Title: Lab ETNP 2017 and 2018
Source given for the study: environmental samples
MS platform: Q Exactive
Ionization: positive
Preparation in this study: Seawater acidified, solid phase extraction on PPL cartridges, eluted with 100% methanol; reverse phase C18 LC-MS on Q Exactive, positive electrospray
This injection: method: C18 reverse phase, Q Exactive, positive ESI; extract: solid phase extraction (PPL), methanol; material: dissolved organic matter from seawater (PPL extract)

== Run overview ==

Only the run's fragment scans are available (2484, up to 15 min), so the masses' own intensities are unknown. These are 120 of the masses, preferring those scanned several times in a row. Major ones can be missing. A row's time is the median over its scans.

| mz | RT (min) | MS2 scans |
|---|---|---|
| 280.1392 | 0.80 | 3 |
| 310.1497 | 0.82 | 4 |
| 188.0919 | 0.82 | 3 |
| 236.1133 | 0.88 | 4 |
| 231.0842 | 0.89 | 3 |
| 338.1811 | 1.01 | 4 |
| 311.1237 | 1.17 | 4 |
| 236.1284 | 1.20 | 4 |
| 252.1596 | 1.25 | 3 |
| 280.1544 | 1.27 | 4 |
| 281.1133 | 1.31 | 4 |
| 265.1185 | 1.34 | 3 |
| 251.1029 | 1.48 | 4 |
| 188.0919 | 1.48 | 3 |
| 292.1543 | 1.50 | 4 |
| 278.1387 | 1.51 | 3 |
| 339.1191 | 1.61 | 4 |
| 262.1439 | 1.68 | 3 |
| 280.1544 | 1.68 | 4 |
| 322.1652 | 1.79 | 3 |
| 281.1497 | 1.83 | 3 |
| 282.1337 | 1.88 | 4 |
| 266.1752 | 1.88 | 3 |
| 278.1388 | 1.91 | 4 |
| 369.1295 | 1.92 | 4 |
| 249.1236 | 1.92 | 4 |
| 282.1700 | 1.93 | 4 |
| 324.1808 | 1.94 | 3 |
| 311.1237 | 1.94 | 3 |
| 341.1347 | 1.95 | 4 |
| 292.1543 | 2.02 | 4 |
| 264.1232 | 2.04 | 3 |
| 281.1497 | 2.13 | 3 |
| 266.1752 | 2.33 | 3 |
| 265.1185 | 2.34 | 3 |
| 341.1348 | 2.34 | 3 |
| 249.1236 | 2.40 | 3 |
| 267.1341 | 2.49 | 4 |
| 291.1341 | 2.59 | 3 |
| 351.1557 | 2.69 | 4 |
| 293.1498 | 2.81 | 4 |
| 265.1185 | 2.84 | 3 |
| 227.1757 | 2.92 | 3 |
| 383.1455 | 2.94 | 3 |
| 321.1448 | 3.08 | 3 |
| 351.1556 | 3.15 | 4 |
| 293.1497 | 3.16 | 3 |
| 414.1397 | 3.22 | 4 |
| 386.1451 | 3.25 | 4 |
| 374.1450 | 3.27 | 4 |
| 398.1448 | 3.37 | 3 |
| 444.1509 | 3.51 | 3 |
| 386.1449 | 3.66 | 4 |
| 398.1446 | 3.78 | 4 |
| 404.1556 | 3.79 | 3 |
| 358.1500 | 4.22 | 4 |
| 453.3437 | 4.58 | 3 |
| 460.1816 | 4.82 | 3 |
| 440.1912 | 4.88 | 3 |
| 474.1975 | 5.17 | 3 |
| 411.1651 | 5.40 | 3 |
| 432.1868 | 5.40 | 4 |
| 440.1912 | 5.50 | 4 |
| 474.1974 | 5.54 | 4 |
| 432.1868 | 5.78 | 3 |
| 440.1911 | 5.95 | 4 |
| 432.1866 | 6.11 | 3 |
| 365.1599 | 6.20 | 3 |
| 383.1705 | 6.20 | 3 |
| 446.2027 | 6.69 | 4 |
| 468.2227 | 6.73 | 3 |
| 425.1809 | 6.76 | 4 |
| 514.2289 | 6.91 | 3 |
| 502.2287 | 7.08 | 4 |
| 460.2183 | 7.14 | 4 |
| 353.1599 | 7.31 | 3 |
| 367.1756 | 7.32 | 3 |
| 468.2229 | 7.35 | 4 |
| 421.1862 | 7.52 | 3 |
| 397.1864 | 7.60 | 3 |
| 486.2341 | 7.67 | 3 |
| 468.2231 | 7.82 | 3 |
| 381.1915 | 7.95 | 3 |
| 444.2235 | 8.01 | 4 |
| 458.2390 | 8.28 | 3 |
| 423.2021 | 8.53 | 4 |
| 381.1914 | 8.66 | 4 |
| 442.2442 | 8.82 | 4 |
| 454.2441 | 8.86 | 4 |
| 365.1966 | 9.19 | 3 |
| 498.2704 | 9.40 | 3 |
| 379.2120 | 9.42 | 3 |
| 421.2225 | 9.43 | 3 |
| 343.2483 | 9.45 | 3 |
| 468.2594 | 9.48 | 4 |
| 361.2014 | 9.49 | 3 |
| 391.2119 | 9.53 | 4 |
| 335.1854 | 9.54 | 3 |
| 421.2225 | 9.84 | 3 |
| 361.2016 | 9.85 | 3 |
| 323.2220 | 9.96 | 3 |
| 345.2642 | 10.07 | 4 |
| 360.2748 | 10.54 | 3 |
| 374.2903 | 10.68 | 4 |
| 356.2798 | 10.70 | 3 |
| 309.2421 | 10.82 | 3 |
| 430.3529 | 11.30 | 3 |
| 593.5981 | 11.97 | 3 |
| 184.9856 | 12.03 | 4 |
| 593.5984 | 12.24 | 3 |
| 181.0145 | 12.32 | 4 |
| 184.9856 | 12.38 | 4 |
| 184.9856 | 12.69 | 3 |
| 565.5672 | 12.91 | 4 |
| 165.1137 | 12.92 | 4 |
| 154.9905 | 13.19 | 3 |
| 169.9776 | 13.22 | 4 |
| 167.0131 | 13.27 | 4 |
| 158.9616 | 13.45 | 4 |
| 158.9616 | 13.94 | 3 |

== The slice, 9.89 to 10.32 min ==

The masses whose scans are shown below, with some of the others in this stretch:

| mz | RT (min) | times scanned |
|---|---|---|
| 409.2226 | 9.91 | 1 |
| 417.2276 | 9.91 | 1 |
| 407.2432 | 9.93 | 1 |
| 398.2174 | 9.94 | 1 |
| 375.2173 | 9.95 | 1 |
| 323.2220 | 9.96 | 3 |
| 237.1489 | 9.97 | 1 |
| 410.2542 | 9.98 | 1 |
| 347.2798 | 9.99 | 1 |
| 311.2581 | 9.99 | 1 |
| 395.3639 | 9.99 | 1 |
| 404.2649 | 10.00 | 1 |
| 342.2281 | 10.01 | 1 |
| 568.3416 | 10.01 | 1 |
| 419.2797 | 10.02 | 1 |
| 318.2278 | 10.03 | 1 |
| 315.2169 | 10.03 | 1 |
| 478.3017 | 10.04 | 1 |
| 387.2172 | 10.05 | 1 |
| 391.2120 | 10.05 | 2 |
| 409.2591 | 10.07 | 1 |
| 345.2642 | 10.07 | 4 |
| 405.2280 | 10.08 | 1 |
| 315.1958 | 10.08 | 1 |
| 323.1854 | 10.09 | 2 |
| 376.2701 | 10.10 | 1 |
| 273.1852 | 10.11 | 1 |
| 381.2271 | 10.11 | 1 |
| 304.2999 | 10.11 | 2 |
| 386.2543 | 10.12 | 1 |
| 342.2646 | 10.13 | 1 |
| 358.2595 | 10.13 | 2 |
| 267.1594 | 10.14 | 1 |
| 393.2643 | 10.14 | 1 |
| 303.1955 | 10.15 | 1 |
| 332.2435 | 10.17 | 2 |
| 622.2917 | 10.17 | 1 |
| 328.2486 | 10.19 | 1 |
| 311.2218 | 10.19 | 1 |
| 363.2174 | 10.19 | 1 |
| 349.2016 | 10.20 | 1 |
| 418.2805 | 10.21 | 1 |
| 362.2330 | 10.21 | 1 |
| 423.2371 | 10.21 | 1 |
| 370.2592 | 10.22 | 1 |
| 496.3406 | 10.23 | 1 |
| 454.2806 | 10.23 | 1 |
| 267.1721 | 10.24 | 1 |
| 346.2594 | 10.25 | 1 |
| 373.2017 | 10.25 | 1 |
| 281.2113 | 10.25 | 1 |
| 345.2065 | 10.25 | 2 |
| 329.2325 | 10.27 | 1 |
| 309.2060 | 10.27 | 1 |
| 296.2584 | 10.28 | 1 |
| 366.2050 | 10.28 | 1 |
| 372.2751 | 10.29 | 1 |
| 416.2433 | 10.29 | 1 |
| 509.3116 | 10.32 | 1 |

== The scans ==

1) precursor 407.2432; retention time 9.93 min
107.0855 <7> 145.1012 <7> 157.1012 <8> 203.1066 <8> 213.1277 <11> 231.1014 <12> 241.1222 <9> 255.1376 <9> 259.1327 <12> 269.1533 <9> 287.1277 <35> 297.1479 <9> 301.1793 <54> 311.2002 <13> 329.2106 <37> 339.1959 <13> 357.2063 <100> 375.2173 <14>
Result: Likely formula C23H34O6 ([M+H]+, ion C23H35O6+).
Peak assignments: m/z 107.0855 C8H11+ | m/z 145.1012 C11H13+ | m/z 157.1012 C12H13+ | m/z 203.1066 C13H15O2+ | m/z 213.1277 C15H17O+ | m/z 231.1014 C14H15O3+ | m/z 259.1327 C16H19O3+ | m/z 301.1793 C19H25O3+ | m/z 311.2002 C21H27O2+ | m/z 329.2106 C21H29O3+ loss of C2H6O3 | m/z 339.1959 C22H27O3+ | m/z 357.2063 C22H29O4+ | m/z 375.2173 C22H31O5+ loss of CH4O

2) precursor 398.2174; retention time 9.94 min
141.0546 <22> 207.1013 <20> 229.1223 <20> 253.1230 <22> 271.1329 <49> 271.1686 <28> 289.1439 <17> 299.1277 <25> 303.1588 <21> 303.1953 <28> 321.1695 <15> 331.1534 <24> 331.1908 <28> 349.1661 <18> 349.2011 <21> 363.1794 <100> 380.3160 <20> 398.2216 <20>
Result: Likely formula C20H28O7 ([M+NH4]+, ion C20H32NO7+).
Peak assignments: m/z 141.0546 C7H9O3+ | m/z 207.1013 C12H15O3+ | m/z 253.1230 C17H17O2+ | m/z 271.1329 C17H19O3+ | m/z 271.1686 C18H23O2+ | m/z 289.1439 C17H21O4+ | m/z 299.1277 C18H19O4+ | m/z 303.1588 C18H23O4+ | m/z 303.1953 C19H27O3+ loss of CH5NO4 | m/z 321.1695 C18H25O5+ loss of C2H7NO2 | m/z 331.1534 C19H23O5+ | m/z 349.1661 C19H25O6+ | m/z 363.1794 C20H27O6+ loss of H2O + NH3 | m/z 398.2216 C20H32NO7+ (precursor)

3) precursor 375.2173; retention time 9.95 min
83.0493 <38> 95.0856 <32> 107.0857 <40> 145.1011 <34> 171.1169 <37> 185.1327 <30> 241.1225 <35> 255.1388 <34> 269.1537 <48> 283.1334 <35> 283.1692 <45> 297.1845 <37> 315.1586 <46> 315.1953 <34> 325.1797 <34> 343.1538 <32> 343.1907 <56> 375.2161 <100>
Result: Composition C22H31O5+; not identified further.
Peak assignments: m/z 83.0493 C5H7O+ | m/z 95.0856 C7H11+ | m/z 107.0857 C8H11+ | m/z 145.1011 C11H13+ | m/z 171.1169 C13H15+ | m/z 185.1327 C14H17+ | m/z 241.1225 C16H17O2+ | m/z 255.1388 C17H19O2+ | m/z 269.1537 C18H21O2+ | m/z 283.1692 C19H23O2+ loss of C3H8O3 | m/z 297.1845 C20H25O2+ loss of C2H6O3 | m/z 315.1586 C19H23O4+ loss of C3H8O | m/z 315.1953 C20H27O3+ loss of C2H4O2 | m/z 325.1797 C21H25O3+ | m/z 343.1907 C21H27O4+ loss of CH4O | m/z 375.2161 C22H31O5+ (precursor)

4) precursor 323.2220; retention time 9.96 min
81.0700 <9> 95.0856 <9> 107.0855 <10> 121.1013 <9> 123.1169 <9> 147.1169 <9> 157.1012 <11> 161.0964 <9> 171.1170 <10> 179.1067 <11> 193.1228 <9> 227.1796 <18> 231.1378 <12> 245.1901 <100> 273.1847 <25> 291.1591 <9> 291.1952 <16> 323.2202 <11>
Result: Composition C19H31O4+; not identified further.
Peak assignments: m/z 81.0700 C6H9+ | m/z 95.0856 C7H11+ | m/z 107.0855 C8H11+ | m/z 121.1013 C9H13+ | m/z 123.1169 C9H15+ | m/z 147.1169 C11H15+ | m/z 157.1012 C12H13+ | m/z 161.0964 C11H13O+ | m/z 171.1170 C13H15+ | m/z 179.1067 C11H15O2+ | m/z 193.1228 C12H17O2+ | m/z 227.1796 C17H23+ | m/z 245.1901 C17H25O+ loss of C2H6O3 | m/z 273.1847 C18H25O2+ | m/z 291.1952 C18H27O3+ loss of CH4O | m/z 323.2202 C19H31O4+ (precursor)

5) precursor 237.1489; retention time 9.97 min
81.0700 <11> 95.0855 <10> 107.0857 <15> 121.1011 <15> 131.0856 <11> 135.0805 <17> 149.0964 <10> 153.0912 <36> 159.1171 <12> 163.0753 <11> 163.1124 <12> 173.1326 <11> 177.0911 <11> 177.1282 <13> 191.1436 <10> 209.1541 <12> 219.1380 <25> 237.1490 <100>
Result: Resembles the [M+H]+ spectrum of Terrecyclic Acid (C=C1C(=O)CC2C3CCC(C(=O)O)C12CC3(C)C, m/z 249.1485); the precursor differs by -C. Ion C14H21O3+, neutral C14H20O3. The scaffold is a hypothesis.
Peak assignments: m/z 81.0700 C6H9+ | m/z 95.0855 C7H11+ | m/z 107.0857 C8H11+ | m/z 121.1011 C9H13+ | m/z 131.0856 C10H11+ | m/z 135.0805 C9H11O+ | m/z 149.0964 C10H13O+ loss of C4H8O2 | m/z 153.0912 C9H13O2+ loss of C5H8O | m/z 159.1171 C12H15+ loss of C2H6O3 | m/z 163.0753 C10H11O2+ loss of C4H10O | m/z 163.1124 C11H15O+ loss of C3H6O2 | m/z 173.1326 C13H17+ loss of CH2O2 + H2O | m/z 177.0911 C11H13O2+ loss of C3H8O | m/z 177.1282 C12H17O+ loss of C2H4O2 | m/z 191.1436 C13H19O+ loss of CH2O2 | m/z 209.1541 C13H21O2+ loss of CO | m/z 219.1380 C14H19O2+ loss of H2O | m/z 237.1490 C14H21O3+ (precursor)

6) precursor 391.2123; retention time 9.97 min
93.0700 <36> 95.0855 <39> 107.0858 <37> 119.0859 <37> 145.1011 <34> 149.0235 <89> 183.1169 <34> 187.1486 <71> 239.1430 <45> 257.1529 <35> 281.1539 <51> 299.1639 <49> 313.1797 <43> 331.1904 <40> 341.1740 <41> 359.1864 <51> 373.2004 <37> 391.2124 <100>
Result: Composition C22H31O6+; not identified further.
Peak assignments: m/z 93.0700 C7H9+ | m/z 95.0855 C7H11+ | m/z 107.0858 C8H11+ | m/z 119.0859 C9H11+ | m/z 145.1011 C11H13+ | m/z 149.0235 C8H5O3+ | m/z 183.1169 C14H15+ | m/z 187.1486 C14H19+ | m/z 239.1430 C17H19O+ | m/z 257.1529 C17H21O2+ | m/z 281.1539 C19H21O2+ | m/z 299.1639 C19H23O3+ loss of C3H8O3 | m/z 313.1797 C20H25O3+ loss of C2H6O3 | m/z 331.1904 C20H27O4+ loss of C2H4O2 | m/z 341.1740 C21H25O4+ | m/z 359.1864 C21H27O5+ loss of CH4O | m/z 373.2004 C22H29O5+ loss of H2O | m/z 391.2124 C22H31O6+ (precursor)

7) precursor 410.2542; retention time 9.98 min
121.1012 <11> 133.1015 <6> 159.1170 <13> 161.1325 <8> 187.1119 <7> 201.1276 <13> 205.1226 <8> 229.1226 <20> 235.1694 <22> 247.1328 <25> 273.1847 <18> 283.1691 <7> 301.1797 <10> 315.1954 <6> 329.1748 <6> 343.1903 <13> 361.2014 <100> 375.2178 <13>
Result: Likely formula C22H32O6 ([M+NH4]+, ion C22H36NO6+).
Peak assignments: m/z 121.1012 C9H13+ | m/z 133.1015 C10H13+ | m/z 159.1170 C12H15+ | m/z 161.1325 C12H17+ | m/z 187.1119 C13H15O+ | m/z 201.1276 C14H17O+ | m/z 205.1226 C13H17O2+ | m/z 235.1694 C15H23O2+ | m/z 247.1328 C15H19O3+ | m/z 273.1847 C18H25O2+ | m/z 283.1691 C19H23O2+ | m/z 301.1797 C19H25O3+ | m/z 315.1954 C20H27O3+ | m/z 329.1748 C20H25O4+ | m/z 343.1903 C21H27O4+ | m/z 361.2014 C21H29O5+ | m/z 375.2178 C22H31O5+ loss of H2O + NH3

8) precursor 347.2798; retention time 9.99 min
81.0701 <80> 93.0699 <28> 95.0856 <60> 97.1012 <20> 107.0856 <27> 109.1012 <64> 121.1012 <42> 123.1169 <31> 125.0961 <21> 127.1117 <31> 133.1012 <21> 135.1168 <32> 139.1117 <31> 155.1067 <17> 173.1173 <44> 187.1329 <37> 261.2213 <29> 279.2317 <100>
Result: Likely formula C19H38O5 ([M+H]+, ion C19H39O5+).
Peak assignments: m/z 81.0701 C6H9+ | m/z 93.0699 C7H9+ | m/z 95.0856 C7H11+ | m/z 97.1012 C7H13+ | m/z 107.0856 C8H11+ | m/z 109.1012 C8H13+ | m/z 121.1012 C9H13+ | m/z 123.1169 C9H15+ | m/z 125.0961 C8H13O+ | m/z 127.1117 C8H15O+ | m/z 133.1012 C10H13+ | m/z 135.1168 C10H15+ | m/z 139.1117 C9H15O+ | m/z 155.1067 C9H15O2+ | m/z 173.1173 C9H17O3+ | m/z 187.1329 C10H19O3+ | m/z 261.2213 C18H29O+ | m/z 279.2317 C18H31O2+
Candidates for C19H38O5 [M+H]+, with the chance of each: 4% methyl 9,10,18-trihydroxyoctadecanoate, COC(=O)CCCCCCCC(O)C(O)CCCCCCCCO | 4% 9,18-dihydroxy-10-methoxyoctadecanoic acid, COC(CCCCCCCCO)C(O)CCCCCCCC(=O)O | 4% 10,18-dihydroxy-9-methoxyoctadecanoic acid, COC(CCCCCCCC(=O)O)C(O)CCCCCCCCO | 88% something else

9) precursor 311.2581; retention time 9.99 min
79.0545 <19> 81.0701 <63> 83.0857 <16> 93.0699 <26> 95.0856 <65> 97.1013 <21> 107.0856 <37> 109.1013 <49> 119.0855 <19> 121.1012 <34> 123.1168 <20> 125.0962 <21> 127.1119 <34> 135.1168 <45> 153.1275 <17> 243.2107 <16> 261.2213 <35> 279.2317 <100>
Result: Comes out with scan 8, and together they fit one molecule, C19H38O5, as [M+H]+ there and [M+H-2H2O]+ here. So this ion is probably C19H35O3+.
Peak assignments: m/z 79.0545 C6H7+ | m/z 81.0701 C6H9+ | m/z 83.0857 C6H11+ | m/z 93.0699 C7H9+ | m/z 95.0856 C7H11+ | m/z 97.1013 C7H13+ | m/z 107.0856 C8H11+ | m/z 109.1013 C8H13+ | m/z 119.0855 C9H11+ | m/z 121.1012 C9H13+ | m/z 123.1168 C9H15+ | m/z 125.0962 C8H13O+ | m/z 135.1168 C10H15+ | m/z 153.1275 C10H17O+ | m/z 261.2213 C18H29O+ | m/z 279.2317 C18H31O2+ loss of CH4O

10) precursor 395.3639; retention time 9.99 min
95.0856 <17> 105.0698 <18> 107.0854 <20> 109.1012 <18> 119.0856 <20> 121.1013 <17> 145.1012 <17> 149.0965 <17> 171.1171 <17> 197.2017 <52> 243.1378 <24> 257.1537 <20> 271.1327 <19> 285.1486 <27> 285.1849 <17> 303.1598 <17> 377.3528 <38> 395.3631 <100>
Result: Precursor loses H2O to 377.3528. Low-mass fragments fit 171.1171 C13H15+, 149.0965 C10H13O+, 145.1012 C11H13+, 121.1013 C9H13+, 119.0856 C9H11+, 109.1012 C8H13+, 107.0854 C8H11+, 105.0698 C8H9+, 95.0856 C7H11+.

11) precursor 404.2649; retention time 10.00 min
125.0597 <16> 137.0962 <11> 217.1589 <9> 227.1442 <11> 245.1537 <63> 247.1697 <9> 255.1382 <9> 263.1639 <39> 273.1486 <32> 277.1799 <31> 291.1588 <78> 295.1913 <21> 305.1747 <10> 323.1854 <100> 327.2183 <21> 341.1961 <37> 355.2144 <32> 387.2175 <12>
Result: Likely formula C20H34O7 ([M+NH4]+, ion C20H38NO7+).
Peak assignments: m/z 125.0597 C7H9O2+ | m/z 137.0962 C9H13O+ | m/z 217.1589 C15H21O+ | m/z 273.1486 C17H21O3+ | m/z 277.1799 C17H25O3+ | m/z 291.1588 C17H23O4+ | m/z 295.1913 C17H27O4+ | m/z 305.1747 C18H25O4+ | m/z 323.1854 C18H27O5+ | m/z 327.2183 C18H31O5+ loss of C2H7NO2 | m/z 341.1961 C18H29O6+
Candidates for C20H34O7 [M+NH4]+, with the chance of each: 16% Trimethyl 4-hydroxy-4,5-dicarboxy-14-pentadecenoate, C=CCCCCCCCCC(C(=O)OC)C(O)(CCC(=O)OC)C(=O)OC | 84% something else

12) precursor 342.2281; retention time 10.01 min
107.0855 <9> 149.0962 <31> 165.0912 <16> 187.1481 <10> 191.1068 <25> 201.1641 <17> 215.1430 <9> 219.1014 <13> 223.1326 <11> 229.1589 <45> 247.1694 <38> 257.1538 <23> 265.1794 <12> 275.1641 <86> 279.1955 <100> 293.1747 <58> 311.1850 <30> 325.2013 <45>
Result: Likely formula C18H28O5 ([M+NH4]+, ion C18H32NO5+).
Peak assignments: m/z 107.0855 C8H11+ | m/z 149.0962 C10H13O+ | m/z 165.0912 C10H13O2+ | m/z 187.1481 C14H19+ | m/z 201.1641 C15H21+ | m/z 215.1430 C15H19O+ | m/z 223.1326 C13H19O3+ | m/z 229.1589 C16H21O+ | m/z 247.1694 C16H23O2+ | m/z 257.1538 C17H21O2+ | m/z 265.1794 C16H25O3+ loss of C2H7NO2 | m/z 275.1641 C17H23O3+ | m/z 279.1955 C17H27O3+ loss of CH5NO2 | m/z 293.1747 C17H25O4+ | m/z 311.1850 C17H27O5+ loss of CH5N | m/z 325.2013 C18H29O5+ loss of NH3

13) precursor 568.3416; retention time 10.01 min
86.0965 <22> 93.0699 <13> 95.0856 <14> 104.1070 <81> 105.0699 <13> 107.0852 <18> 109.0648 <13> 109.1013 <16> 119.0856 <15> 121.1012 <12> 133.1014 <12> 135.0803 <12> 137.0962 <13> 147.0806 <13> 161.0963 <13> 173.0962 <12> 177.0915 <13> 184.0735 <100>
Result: Level 3: LPC 22:6 | C30H50NO7P | [M+H]+. Double-bond position and branching are not determined.
Peak assignments: m/z 86.0965 C5H12N+ | m/z 93.0699 C7H9+ | m/z 95.0856 C7H11+ | m/z 104.1070 C5H14NO+ | m/z 105.0699 C8H9+ | m/z 107.0852 C8H11+ | m/z 109.0648 C7H9O+ | m/z 109.1013 C8H13+ | m/z 119.0856 C9H11+ | m/z 121.1012 C9H13+ | m/z 133.1014 C10H13+ | m/z 135.0803 C9H11O+ | m/z 137.0962 C9H13O+ | m/z 147.0806 C10H11O+ | m/z 161.0963 C11H13O+ | m/z 173.0962 C12H13O+ | m/z 177.0915 C11H13O2+ | m/z 184.0735 C5H15NO4P+

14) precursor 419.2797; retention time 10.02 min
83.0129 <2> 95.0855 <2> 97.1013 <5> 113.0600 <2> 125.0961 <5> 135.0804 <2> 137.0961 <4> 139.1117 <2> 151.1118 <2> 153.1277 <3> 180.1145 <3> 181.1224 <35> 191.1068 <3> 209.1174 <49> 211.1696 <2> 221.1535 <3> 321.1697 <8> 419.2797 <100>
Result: Composition C25H39O5+; not identified further.
Peak assignments: m/z 83.0129 C4H3O2+ | m/z 95.0855 C7H11+ | m/z 97.1013 C7H13+ | m/z 113.0600 C6H9O2+ | m/z 125.0961 C8H13O+ | m/z 135.0804 C9H11O+ | m/z 137.0961 C9H13O+ | m/z 139.1117 C9H15O+ | m/z 151.1118 C10H15O+ | m/z 153.1277 C10H17O+ | m/z 181.1224 C11H17O2+ | m/z 191.1068 C12H15O2+ | m/z 209.1174 C12H17O3+ | m/z 211.1696 C13H23O2+ | m/z 221.1535 C14H21O2+ | m/z 321.1697 C18H25O5+ loss of C7H14 | m/z 419.2797 C25H39O5+ (precursor)

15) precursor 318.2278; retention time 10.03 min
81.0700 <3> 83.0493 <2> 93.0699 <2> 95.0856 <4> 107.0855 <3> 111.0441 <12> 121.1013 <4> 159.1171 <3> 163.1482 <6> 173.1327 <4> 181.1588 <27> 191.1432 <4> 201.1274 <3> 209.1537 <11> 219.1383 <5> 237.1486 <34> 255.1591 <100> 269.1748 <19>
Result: Likely formula C16H28O5 ([M+NH4]+, ion C16H32NO5+).
Peak assignments: m/z 95.0856 C7H11+ | m/z 111.0441 C6H7O2+ | m/z 163.1482 C12H19+ | m/z 173.1327 C13H17+ | m/z 181.1588 C12H21O+ | m/z 209.1537 C13H21O2+ | m/z 219.1383 C14H19O2+ | m/z 237.1486 C14H21O3+ | m/z 255.1591 C14H23O4+ | m/z 269.1748 C15H25O4+

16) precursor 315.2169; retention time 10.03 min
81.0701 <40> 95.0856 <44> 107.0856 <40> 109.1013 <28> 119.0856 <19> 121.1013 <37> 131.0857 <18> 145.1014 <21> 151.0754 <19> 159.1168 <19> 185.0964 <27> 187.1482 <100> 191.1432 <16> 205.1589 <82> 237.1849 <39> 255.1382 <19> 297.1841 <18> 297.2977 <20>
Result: Likely formula C17H30O5 ([M+H]+, ion C17H31O5+).
Peak assignments: m/z 81.0701 C6H9+ | m/z 95.0856 C7H11+ | m/z 107.0856 C8H11+ | m/z 109.1013 C8H13+ | m/z 119.0856 C9H11+ | m/z 121.1013 C9H13+ | m/z 131.0857 C10H11+ | m/z 145.1014 C11H13+ | m/z 151.0754 C9H11O2+ | m/z 159.1168 C12H15+ | m/z 187.1482 C14H19+ | m/z 205.1589 C14H21O+ | m/z 237.1849 C15H25O2+ loss of C2H6O3

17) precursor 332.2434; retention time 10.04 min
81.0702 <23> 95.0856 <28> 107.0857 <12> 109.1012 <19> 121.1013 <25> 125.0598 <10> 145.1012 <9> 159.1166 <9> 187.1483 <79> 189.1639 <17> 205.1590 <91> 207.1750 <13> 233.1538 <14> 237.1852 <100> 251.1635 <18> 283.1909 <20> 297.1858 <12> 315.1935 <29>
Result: Likely formula C17H30O5 ([M+NH4]+, ion C17H34NO5+).
Peak assignments: m/z 81.0702 C6H9+ | m/z 95.0856 C7H11+ | m/z 107.0857 C8H11+ | m/z 109.1012 C8H13+ | m/z 121.1013 C9H13+ | m/z 125.0598 C7H9O2+ | m/z 145.1012 C11H13+ | m/z 159.1166 C12H15+ | m/z 187.1483 C14H19+ | m/z 189.1639 C14H21+ | m/z 205.1590 C14H21O+ | m/z 207.1750 C14H23O+ | m/z 233.1538 C15H21O2+ | m/z 237.1852 C15H25O2+ | m/z 251.1635 C15H23O3+ | m/z 283.1909 C16H27O4+

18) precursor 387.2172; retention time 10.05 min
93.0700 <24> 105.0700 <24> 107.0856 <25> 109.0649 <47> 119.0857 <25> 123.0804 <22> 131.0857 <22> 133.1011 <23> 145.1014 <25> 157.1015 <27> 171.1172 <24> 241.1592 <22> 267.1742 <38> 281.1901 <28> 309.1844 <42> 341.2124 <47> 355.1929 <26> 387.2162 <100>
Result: Composition C23H31O5+; not identified further.
Peak assignments: m/z 93.0700 C7H9+ | m/z 105.0700 C8H9+ | m/z 107.0856 C8H11+ | m/z 109.0649 C7H9O+ | m/z 119.0857 C9H11+ | m/z 123.0804 C8H11O+ | m/z 131.0857 C10H11+ | m/z 133.1011 C10H13+ | m/z 145.1014 C11H13+ | m/z 157.1015 C12H13+ | m/z 171.1172 C13H15+ | m/z 241.1592 C17H21O+ | m/z 267.1742 C19H23O+ | m/z 281.1901 C20H25O+ | m/z 309.1844 C21H25O2+ loss of C2H6O3 | m/z 341.2124 C22H29O3+ loss of CH2O2 | m/z 387.2162 C23H31O5+ (precursor)

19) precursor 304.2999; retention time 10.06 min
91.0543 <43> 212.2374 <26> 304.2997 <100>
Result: [M]+ of C21H38N: Benzododecinium, CCCCCCCCCCCC[N+](C)(C)Cc1ccccc1, or an isomer much like it.
Peak assignments: m/z 91.0543 C7H7+ | m/z 212.2374 C14H30N+ loss of C7H8 | m/z 304.2997 C21H38N+ (precursor)

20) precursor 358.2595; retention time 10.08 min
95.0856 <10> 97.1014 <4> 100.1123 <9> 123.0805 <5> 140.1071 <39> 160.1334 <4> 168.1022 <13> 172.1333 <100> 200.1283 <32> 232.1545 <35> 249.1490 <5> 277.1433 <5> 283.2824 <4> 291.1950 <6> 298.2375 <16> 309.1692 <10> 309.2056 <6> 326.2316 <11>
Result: Likely formula C19H35NO5 ([M+H]+, ion C19H36NO5+).
Peak assignments: m/z 95.0856 C7H11+ | m/z 97.1014 C7H13+ | m/z 100.1123 C6H14N+ | m/z 123.0805 C8H11O+ | m/z 140.1071 C8H14NO+ | m/z 160.1334 C8H18NO2+ | m/z 168.1022 C9H14NO2+ | m/z 172.1333 C9H18NO2+ | m/z 200.1283 C10H18NO3+ | m/z 232.1545 C11H22NO4+ | m/z 291.1950 C18H27O3+ | m/z 298.2375 C17H32NO3+ loss of C2H4O2 | m/z 309.2056 C18H29O4+ | m/z 326.2316 C18H32NO4+ loss of CH4O

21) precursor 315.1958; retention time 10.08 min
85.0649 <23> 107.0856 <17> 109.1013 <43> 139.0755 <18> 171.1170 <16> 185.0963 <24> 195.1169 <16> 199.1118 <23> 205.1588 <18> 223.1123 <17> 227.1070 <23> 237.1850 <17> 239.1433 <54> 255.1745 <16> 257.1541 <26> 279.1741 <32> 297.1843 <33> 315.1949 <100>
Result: Composition C20H27O3+; not identified further.
Peak assignments: m/z 85.0649 C5H9O+ | m/z 107.0856 C8H11+ | m/z 109.1013 C8H13+ | m/z 139.0755 C8H11O2+ | m/z 171.1170 C13H15+ | m/z 185.0963 C13H13O+ | m/z 195.1169 C15H15+ | m/z 199.1118 C14H15O+ | m/z 205.1588 C14H21O+ | m/z 227.1070 C15H15O2+ loss of C5H12O | m/z 239.1433 C17H19O+ loss of C3H8O2 | m/z 255.1745 C18H23O+ loss of C2H4O2 | m/z 257.1541 C17H21O2+ loss of C3H6O | m/z 279.1741 C20H23O+ loss of 2 H2O | m/z 297.1843 C20H25O2+ loss of H2O | m/z 315.1949 C20H27O3+ (precursor)

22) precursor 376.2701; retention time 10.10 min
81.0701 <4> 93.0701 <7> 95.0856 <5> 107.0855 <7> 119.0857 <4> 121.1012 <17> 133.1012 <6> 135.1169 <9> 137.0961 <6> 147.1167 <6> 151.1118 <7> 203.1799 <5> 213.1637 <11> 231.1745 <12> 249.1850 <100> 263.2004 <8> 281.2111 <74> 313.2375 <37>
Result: Ion formula probably C19H38NO6+.
Peak assignments: m/z 81.0701 C6H9+ | m/z 93.0701 C7H9+ | m/z 95.0856 C7H11+ | m/z 107.0855 C8H11+ | m/z 121.1012 C9H13+ | m/z 133.1012 C10H13+ | m/z 135.1169 C10H15+ | m/z 137.0961 C9H13O+ | m/z 147.1167 C11H15+ | m/z 151.1118 C10H15O+ | m/z 203.1799 C15H23+ | m/z 213.1637 C16H21+ | m/z 231.1745 C16H23O+ | m/z 249.1850 C16H25O2+ | m/z 263.2004 C17H27O2+ | m/z 281.2111 C17H29O3+ | m/z 313.2375 C18H33O4+ loss of CH5NO2

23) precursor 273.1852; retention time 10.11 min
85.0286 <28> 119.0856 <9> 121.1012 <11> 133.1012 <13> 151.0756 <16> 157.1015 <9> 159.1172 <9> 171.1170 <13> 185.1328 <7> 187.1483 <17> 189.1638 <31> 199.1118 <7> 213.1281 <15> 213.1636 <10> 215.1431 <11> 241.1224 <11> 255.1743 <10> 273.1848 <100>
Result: Composition C18H25O2+; not identified further.
Peak assignments: m/z 85.0286 C4H5O2+ | m/z 119.0856 C9H11+ | m/z 121.1012 C9H13+ | m/z 133.1012 C10H13+ | m/z 151.0756 C9H11O2+ | m/z 157.1015 C12H13+ | m/z 159.1172 C12H15+ | m/z 171.1170 C13H15+ | m/z 185.1328 C14H17+ loss of C4H8O2 | m/z 187.1483 C14H19+ loss of C4H6O2 | m/z 189.1638 C14H21+ loss of C4H4O2 | m/z 199.1118 C14H15O+ loss of C4H10O | m/z 213.1281 C15H17O+ loss of C3H8O | m/z 213.1636 C16H21+ loss of C2H4O2 | m/z 215.1431 C15H19O+ loss of C3H6O | m/z 255.1743 C18H23O+ loss of H2O | m/z 273.1848 C18H25O2+ (precursor)

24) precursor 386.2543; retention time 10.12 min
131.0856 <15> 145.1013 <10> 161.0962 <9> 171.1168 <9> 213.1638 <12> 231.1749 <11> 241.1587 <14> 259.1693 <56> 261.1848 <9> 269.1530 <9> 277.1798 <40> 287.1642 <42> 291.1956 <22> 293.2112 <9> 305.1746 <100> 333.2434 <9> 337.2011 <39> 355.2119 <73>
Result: Likely formula C20H32O6 ([M+NH4]+, ion C20H36NO6+).
Peak assignments: m/z 131.0856 C10H11+ | m/z 145.1013 C11H13+ | m/z 161.0962 C11H13O+ | m/z 171.1168 C13H15+ | m/z 241.1587 C17H21O+ | m/z 259.1693 C17H23O2+ | m/z 261.1848 C17H25O2+ | m/z 269.1530 C18H21O2+ | m/z 277.1798 C17H25O3+ | m/z 287.1642 C18H23O3+ | m/z 291.1956 C18H27O3+ | m/z 293.2112 C18H29O3+ loss of C2H7NO3 | m/z 305.1746 C18H25O4+ | m/z 337.2011 C19H29O5+ | m/z 355.2119 C19H31O6+ loss of CH5N

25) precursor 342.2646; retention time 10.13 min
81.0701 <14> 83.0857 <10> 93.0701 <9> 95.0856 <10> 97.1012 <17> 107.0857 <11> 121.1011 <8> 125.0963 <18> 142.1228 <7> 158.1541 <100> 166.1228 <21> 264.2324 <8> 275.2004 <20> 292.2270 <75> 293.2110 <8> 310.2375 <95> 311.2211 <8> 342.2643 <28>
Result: Composition C19H36NO4+; not identified further.
Peak assignments: m/z 81.0701 C6H9+ | m/z 83.0857 C6H11+ | m/z 93.0701 C7H9+ | m/z 95.0856 C7H11+ | m/z 97.1012 C7H13+ | m/z 107.0857 C8H11+ | m/z 121.1011 C9H13+ | m/z 125.0963 C8H13O+ | m/z 142.1228 C8H16NO+ | m/z 158.1541 C9H20NO+ | m/z 166.1228 C10H16NO+ | m/z 264.2324 C17H30NO+ loss of C2H6O3 | m/z 275.2004 C18H27O2+ | m/z 292.2270 C18H30NO2+ | m/z 293.2110 C18H29O3+ | m/z 310.2375 C18H32NO3+ loss of CH4O | m/z 311.2211 C18H31O4+ loss of CH5N | m/z 342.2643 C19H36NO4+ (precursor)

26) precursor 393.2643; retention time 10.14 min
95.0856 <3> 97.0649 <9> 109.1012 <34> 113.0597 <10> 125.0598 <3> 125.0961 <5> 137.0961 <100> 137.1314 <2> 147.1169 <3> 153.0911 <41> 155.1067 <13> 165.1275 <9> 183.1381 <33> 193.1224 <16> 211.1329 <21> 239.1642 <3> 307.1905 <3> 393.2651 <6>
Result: Composition C23H37O5+; not identified further.
Peak assignments: m/z 97.0649 C6H9O+ | m/z 109.1012 C8H13+ | m/z 113.0597 C6H9O2+ | m/z 125.0961 C8H13O+ | m/z 137.0961 C9H13O+ | m/z 153.0911 C9H13O2+ | m/z 155.1067 C9H15O2+ | m/z 165.1275 C11H17O+ | m/z 183.1381 C11H19O2+ | m/z 193.1224 C12H17O2+ | m/z 211.1329 C12H19O3+ | m/z 393.2651 C23H37O5+ (precursor)

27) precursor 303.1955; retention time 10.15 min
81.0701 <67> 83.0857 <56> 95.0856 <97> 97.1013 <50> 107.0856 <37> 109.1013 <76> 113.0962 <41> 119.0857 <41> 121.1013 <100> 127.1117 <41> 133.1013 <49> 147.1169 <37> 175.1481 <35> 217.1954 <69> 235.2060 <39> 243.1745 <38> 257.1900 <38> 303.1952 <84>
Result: Composition C19H27O3+; not identified further.
Peak assignments: m/z 81.0701 C6H9+ | m/z 83.0857 C6H11+ | m/z 95.0856 C7H11+ | m/z 97.1013 C7H13+ | m/z 107.0856 C8H11+ | m/z 109.1013 C8H13+ | m/z 113.0962 C7H13O+ | m/z 119.0857 C9H11+ | m/z 121.1013 C9H13+ | m/z 127.1117 C8H15O+ | m/z 133.1013 C10H13+ | m/z 147.1169 C11H15+ | m/z 175.1481 C13H19+ | m/z 217.1954 C16H25+ loss of C3H2O3 | m/z 243.1745 C17H23O+ loss of C2H4O2 | m/z 257.1900 C18H25O+ loss of CH2O2 | m/z 303.1952 C19H27O3+ (precursor)

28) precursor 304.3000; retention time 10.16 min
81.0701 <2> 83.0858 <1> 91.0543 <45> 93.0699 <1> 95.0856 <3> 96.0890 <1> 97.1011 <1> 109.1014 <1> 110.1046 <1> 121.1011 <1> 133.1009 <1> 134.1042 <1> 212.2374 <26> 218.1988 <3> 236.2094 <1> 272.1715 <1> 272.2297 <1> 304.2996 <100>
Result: [M]+ of C21H38N: Benzododecinium, CCCCCCCCCCCC[N+](C)(C)Cc1ccccc1, or an isomer much like it. Likely class: Benzene and substituted derivatives.
Peak assignments: m/z 81.0701 C6H9+ | m/z 91.0543 C7H7+ | m/z 95.0856 C7H11+ | m/z 212.2374 C14H30N+ loss of C7H8 | m/z 304.2996 C21H38N+ (precursor)

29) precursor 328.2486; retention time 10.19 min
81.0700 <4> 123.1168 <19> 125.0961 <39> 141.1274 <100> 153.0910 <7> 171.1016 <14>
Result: Composition C18H34NO4+; not identified further.
Peak assignments: m/z 81.0700 C6H9+ | m/z 123.1168 C9H15+ | m/z 125.0961 C8H13O+ | m/z 141.1274 C9H17O+ | m/z 153.0910 C9H13O2+ | m/z 171.1016 C9H15O3+

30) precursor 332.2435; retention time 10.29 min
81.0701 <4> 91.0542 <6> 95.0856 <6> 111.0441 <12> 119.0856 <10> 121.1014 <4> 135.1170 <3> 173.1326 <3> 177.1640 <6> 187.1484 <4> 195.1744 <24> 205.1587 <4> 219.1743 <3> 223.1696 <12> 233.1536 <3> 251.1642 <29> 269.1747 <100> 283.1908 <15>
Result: Likely formula C17H30O5 ([M+NH4]+, ion C17H34NO5+).
Peak assignments: m/z 91.0542 C7H7+ | m/z 95.0856 C7H11+ | m/z 111.0441 C6H7O2+ | m/z 119.0856 C9H11+ | m/z 177.1640 C13H21+ | m/z 195.1744 C13H23O+ | m/z 223.1696 C14H23O2+ | m/z 251.1642 C15H23O3+ | m/z 269.1747 C15H25O4+ | m/z 283.1908 C16H27O4+

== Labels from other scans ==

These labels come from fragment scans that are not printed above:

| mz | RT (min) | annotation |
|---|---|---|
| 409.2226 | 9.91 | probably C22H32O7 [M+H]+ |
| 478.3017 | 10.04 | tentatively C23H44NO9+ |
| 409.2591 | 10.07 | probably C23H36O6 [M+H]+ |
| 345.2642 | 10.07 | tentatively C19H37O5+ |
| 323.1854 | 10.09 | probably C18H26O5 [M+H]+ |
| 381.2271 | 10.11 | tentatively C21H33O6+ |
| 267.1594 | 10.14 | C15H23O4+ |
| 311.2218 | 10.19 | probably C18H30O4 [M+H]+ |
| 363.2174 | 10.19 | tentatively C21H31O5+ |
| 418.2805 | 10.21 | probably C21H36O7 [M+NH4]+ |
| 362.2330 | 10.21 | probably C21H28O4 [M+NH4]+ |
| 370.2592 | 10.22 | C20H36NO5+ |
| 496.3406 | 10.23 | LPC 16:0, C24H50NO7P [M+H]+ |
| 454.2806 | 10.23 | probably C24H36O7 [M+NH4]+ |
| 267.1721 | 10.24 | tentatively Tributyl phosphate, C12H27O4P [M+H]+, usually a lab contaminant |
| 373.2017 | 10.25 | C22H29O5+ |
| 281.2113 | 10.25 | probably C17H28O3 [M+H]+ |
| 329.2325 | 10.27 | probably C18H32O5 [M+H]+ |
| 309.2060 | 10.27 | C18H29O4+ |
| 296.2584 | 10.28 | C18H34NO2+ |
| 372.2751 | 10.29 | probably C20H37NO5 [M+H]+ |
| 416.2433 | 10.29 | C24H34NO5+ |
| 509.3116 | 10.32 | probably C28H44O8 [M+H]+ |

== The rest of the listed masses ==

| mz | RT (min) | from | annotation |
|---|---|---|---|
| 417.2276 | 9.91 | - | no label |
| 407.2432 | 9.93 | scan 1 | probably C23H34O6 [M+H]+ |
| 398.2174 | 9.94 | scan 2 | probably C20H28O7 [M+NH4]+ |
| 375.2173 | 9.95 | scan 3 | C22H31O5+ |
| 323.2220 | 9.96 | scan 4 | C19H31O4+ |
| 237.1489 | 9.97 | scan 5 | probably C14H20O3 [M+H]+ |
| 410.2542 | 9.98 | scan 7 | probably C22H32O6 [M+NH4]+ |
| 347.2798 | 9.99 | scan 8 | probably C19H38O5 [M+H]+ |
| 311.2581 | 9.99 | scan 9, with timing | probably [M+H-2H2O]+ of the molecule that gives 347.2798 (C19H38O5) |
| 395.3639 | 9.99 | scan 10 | no label |
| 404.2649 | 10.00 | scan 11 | probably C20H34O7 [M+NH4]+ |
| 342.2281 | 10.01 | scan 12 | probably C18H28O5 [M+NH4]+ |
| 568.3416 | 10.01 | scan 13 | LPC 22:6, C30H50NO7P [M+H]+ |
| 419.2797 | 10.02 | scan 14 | C25H39O5+ |
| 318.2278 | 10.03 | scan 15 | probably C16H28O5 [M+NH4]+ |
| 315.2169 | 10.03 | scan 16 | probably C17H30O5 [M+H]+ |
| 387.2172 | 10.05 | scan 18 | C23H31O5+ |
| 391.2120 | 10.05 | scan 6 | C22H31O6+ |
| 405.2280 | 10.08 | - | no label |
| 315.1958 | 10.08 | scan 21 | C20H27O3+ |
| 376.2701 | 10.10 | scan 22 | tentatively C19H38NO6+ |
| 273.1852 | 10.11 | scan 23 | C18H25O2+ |
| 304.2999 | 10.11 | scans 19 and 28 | Benzododecinium or an isomer, C21H38N [M]+, usually a lab contaminant |
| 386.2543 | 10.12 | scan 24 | probably C20H32O6 [M+NH4]+ |
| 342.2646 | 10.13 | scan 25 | C19H36NO4+ |
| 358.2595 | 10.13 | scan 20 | probably C19H35NO5 [M+H]+ |
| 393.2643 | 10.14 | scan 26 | C23H37O5+ |
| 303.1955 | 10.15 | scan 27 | C19H27O3+ |
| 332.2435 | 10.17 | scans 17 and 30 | probably C17H30O5 [M+NH4]+ |
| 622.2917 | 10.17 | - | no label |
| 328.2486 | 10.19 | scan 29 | C18H34NO4+ |
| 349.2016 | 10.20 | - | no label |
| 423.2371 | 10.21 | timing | probably [M+Na]+ of the molecule that gives 418.2805 (C21H36O7) |
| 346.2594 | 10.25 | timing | probably [M+NH4]+ of the molecule that gives 329.2325 (C18H32O5) |
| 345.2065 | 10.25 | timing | probably [M+H]+ of the molecule that gives 362.2330 (C21H28O4) |
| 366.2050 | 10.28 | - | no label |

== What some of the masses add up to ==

- At 9.99 min, 2 masses probably come from one molecule, C19H38O5: 347.2798 [M+H]+ and 311.2581 [M+H-2H2O]+.
- At 10.21 min, 2 masses probably come from one molecule, C21H36O7: 418.2805 [M+NH4]+ and 423.2371 [M+Na]+.
- At 10.21 min, 2 masses probably come from one molecule, C21H28O4: 362.2330 [M+NH4]+ and 345.2065 [M+H]+.
- At 10.27 min, 2 masses probably come from one molecule, C18H32O5: 329.2325 [M+H]+ and 346.2594 [M+NH4]+.